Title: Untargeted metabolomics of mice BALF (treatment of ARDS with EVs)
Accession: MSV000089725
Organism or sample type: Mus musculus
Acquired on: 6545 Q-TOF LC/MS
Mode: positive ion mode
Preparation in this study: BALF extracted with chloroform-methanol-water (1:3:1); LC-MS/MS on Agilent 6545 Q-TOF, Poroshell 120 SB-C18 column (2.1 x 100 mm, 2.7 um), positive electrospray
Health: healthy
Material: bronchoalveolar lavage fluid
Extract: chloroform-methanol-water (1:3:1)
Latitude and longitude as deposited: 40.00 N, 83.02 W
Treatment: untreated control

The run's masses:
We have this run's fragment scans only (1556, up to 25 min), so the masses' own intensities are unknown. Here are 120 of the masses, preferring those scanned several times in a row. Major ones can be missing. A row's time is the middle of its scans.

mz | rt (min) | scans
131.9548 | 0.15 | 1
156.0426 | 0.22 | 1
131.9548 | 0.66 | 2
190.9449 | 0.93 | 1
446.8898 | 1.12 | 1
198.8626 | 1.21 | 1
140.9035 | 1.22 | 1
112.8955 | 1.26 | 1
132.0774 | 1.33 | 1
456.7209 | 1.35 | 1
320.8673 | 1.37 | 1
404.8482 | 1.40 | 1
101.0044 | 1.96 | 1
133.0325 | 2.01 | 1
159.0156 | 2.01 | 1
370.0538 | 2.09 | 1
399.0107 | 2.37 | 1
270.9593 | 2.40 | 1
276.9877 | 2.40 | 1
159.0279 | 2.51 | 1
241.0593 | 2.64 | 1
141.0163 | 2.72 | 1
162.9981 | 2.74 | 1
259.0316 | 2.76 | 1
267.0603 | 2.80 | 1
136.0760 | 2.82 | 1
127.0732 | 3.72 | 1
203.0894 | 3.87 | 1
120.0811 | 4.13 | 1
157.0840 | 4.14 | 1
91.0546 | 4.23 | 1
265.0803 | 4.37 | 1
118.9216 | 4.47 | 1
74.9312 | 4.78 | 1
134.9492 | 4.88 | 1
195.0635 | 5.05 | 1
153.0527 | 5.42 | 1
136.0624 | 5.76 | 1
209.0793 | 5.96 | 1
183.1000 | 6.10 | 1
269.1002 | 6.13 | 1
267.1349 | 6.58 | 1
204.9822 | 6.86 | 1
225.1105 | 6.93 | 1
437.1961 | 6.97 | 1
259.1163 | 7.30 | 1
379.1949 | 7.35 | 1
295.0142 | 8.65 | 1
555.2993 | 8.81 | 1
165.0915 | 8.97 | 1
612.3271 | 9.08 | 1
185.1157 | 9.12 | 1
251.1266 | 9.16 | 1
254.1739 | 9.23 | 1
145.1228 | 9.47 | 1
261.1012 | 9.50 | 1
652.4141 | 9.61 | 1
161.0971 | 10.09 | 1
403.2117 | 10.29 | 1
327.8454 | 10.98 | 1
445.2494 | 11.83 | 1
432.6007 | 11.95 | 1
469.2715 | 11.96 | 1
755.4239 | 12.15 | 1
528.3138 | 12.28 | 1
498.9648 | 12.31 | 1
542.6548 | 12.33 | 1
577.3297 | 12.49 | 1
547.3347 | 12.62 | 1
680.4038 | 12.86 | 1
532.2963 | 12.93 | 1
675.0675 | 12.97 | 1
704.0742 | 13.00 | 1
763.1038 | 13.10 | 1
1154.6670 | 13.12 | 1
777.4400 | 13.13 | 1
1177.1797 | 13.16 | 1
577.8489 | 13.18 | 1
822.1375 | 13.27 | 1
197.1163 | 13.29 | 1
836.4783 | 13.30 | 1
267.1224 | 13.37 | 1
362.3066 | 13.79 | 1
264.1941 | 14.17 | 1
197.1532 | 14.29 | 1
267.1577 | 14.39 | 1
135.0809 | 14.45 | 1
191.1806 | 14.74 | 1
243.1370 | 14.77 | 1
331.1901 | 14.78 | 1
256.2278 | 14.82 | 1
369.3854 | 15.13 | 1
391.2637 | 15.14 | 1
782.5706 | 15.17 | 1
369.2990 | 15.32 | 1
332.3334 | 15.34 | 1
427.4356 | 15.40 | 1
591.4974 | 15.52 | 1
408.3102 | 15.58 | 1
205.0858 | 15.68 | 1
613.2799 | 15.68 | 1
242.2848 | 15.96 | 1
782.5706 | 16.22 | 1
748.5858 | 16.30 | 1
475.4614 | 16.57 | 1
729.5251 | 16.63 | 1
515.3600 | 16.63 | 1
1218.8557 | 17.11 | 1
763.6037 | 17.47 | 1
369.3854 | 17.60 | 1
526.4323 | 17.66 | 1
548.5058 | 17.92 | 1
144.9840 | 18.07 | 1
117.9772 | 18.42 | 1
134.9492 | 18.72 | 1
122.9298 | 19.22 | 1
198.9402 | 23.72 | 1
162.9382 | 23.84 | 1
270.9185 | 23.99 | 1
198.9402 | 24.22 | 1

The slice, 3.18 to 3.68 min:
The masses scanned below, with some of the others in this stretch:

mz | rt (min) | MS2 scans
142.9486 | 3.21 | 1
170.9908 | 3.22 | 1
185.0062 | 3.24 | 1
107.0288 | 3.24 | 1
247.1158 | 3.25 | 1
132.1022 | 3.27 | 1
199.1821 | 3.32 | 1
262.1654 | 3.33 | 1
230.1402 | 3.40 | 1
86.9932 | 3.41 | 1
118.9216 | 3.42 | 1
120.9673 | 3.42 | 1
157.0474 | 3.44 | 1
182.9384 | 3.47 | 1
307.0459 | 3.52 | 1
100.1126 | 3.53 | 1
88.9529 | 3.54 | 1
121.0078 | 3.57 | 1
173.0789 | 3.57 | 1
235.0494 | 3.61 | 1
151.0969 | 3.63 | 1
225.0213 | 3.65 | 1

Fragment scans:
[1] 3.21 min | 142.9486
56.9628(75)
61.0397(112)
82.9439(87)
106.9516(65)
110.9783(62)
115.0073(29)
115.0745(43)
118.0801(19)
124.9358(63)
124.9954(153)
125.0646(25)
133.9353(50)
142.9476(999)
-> Reads as inorganic or metal-containing ion. A better scan would help confirm this. (p = 0.78)

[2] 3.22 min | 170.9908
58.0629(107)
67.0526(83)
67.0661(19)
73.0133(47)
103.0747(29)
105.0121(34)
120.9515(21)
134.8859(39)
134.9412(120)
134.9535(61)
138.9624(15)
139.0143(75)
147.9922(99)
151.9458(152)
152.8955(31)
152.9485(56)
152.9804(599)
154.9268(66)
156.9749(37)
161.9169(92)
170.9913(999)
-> Reads as inorganic or metal-containing ion. A better scan would help confirm this. (p = 0.78)

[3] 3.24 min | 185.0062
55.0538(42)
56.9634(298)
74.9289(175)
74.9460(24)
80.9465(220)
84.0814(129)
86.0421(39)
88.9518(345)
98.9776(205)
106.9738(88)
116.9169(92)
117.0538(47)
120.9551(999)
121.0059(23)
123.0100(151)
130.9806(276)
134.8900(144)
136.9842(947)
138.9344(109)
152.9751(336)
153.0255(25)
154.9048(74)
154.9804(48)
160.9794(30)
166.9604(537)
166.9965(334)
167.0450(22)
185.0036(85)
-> Reads as inorganic or metal-containing ion. (p = 0.65)

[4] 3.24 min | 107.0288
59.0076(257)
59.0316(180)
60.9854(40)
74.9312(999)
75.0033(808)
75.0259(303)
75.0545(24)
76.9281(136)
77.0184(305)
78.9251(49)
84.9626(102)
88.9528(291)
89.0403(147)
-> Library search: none. No confident formula. Losses from the precursor: CH2O to 77.0184, CH4O to 75.0033.

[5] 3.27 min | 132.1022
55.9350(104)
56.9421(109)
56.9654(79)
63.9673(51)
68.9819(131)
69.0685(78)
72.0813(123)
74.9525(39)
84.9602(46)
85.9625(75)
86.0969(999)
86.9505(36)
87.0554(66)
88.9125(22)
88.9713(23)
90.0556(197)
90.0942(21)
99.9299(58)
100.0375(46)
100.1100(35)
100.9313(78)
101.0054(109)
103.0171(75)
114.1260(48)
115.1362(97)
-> C6H14NO2+; most likely C6H13NO2 as [M+H]+. No structure assigned. (p = 0.90). Class: Carboxylic acids and derivatives.
Ranked candidates for C6H13NO2 [M+H]+:
- 7% Leucine, CC(C)CC(N)C(=O)O
- 6% Isoleucine, CCC(C)C(N)C(=O)O
- 6% Norleucine, CCCCC(N)C(=O)O
- 81% none of these
Peaks:
- m/z 72.0813 C4H10N+ (C2H4O2 lost)
- m/z 86.0969 C5H12N+ (CH2O2 lost)
- m/z 90.0556 C3H8NO2+ (C3H6 lost)

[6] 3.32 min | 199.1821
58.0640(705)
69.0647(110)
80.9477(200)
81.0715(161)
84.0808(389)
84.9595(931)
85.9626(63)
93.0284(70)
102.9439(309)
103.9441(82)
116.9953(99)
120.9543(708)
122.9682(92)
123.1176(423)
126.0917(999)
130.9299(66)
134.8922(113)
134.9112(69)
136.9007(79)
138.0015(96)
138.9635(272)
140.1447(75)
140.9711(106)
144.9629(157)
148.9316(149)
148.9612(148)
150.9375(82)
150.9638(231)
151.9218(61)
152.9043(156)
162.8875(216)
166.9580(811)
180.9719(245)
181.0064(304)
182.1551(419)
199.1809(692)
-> Tentatively N-(2,2,6,6-tetramethylpiperidin-4-yl)acetamide, CC(=O)NC1CC(C)(C)NC(C)(C)C1 (C11H22N2O, [M+H]+). Some main peaks are unassigned, so the spectrum may be mixed.

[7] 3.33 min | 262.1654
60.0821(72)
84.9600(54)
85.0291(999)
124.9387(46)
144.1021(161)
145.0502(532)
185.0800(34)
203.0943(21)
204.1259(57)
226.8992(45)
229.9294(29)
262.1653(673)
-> CAR 5:0;O, C12H23NO5, [M+H]+; acylcarnitine by its class-specific fragments.
Peaks:
- m/z 85.0291 C4H5O2+
- m/z 144.1021 C7H14NO2+
- m/z 145.0502 C6H9O4+
- m/z 262.1653 C12H24NO5+ precursor

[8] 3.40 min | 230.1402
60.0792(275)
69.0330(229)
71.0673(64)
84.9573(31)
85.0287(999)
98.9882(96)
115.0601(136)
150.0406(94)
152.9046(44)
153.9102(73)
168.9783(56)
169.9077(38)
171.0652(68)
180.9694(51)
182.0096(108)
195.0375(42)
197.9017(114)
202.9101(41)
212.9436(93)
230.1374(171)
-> Composition C11H20NO4+; not identified further. (p = 0.97).
Peaks:
- m/z 69.0330 C4H5O+
- m/z 85.0287 C4H5O2+
- m/z 171.0652 C8H11O4+ (C3H9N lost)
- m/z 230.1374 C11H20NO4+ precursor

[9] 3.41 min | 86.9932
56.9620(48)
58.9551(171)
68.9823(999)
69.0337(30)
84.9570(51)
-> Reads as inorganic or metal-containing ion. (p = 0.80)

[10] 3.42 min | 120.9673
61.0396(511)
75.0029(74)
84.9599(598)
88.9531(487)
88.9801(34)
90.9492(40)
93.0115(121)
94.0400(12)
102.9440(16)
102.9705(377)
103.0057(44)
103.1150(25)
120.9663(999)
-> Reads as inorganic or metal-containing ion. (p = 0.80)

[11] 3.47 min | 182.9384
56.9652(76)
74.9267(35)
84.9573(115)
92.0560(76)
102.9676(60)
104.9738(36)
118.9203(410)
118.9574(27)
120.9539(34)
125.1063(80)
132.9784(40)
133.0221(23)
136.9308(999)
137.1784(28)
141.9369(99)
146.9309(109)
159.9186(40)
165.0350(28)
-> Reads as inorganic or metal-containing ion. (p = 0.80)

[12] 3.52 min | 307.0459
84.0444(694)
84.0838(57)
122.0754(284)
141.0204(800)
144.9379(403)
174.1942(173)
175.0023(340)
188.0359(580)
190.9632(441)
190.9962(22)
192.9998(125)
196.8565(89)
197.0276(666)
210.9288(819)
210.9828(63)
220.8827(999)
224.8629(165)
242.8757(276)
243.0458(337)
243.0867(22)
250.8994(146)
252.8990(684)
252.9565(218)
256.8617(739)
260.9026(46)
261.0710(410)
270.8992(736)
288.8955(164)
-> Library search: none. No confident formula. Losses from the precursor: C5H8O4 to 175.0023.

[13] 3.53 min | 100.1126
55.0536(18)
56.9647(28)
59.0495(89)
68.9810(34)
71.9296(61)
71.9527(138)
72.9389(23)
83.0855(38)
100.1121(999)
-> Composition C6H14N+; not identified further.

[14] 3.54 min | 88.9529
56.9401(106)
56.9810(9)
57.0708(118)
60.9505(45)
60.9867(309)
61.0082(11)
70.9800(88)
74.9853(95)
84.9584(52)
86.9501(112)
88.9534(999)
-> Reads as inorganic or metal-containing ion. (p = 0.80)

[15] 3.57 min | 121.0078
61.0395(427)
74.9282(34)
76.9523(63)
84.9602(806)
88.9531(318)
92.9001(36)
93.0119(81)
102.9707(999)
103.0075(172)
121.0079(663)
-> Reads as inorganic or metal-containing ion. (p = 0.80)

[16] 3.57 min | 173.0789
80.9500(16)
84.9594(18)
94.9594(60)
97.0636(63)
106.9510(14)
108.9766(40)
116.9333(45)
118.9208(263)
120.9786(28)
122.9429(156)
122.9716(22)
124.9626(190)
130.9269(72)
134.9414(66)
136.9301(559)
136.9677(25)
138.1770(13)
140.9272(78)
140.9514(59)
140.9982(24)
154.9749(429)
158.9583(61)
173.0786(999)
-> Reads as inorganic or metal-containing ion. A better scan would help confirm this. (p = 0.78)

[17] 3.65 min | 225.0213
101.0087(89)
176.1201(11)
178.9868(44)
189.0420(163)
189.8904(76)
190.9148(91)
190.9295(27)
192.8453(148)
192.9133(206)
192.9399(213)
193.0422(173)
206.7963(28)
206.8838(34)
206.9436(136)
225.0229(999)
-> Reads as inorganic or metal-containing ion. (p = 0.65)

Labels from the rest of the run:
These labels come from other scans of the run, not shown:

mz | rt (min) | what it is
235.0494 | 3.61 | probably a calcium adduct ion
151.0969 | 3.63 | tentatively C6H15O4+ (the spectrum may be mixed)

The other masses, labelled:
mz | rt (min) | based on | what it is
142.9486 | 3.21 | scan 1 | probably an inorganic or metal-containing ion
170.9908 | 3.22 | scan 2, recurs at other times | probably an inorganic or metal-containing ion (perhaps background, or a peak's tail)
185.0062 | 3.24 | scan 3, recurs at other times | probably an inorganic or metal-containing ion (perhaps background, or a peak's tail)
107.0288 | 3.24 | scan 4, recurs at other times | unassigned (perhaps background, or a peak's tail)
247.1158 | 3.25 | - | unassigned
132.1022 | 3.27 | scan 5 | probably C6H13NO2 [M+H]+
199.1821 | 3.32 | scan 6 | tentatively N-(2,2,6,6-tetramethylpiperidin-4-yl)acetamide, C11H22N2O [M+H]+ (the spectrum may be mixed), usually a lab contaminant
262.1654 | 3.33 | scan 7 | CAR 5:0;O, C12H23NO5 [M+H]+
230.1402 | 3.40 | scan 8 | C11H20NO4+
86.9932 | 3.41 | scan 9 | probably an inorganic or metal-containing ion
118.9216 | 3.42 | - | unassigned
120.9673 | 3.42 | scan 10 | probably an inorganic or metal-containing ion
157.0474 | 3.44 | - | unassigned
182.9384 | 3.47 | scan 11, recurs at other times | probably an inorganic or metal-containing ion (perhaps background, or a peak's tail)
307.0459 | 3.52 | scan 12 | unassigned
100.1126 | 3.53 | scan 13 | probably C6H14N+
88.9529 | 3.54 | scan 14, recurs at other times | probably an inorganic or metal-containing ion (perhaps background, or a peak's tail)
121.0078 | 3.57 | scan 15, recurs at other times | probably an inorganic or metal-containing ion (perhaps background, or a peak's tail)
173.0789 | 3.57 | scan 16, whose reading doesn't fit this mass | unassigned
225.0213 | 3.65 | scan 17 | probably an inorganic or metal-containing ion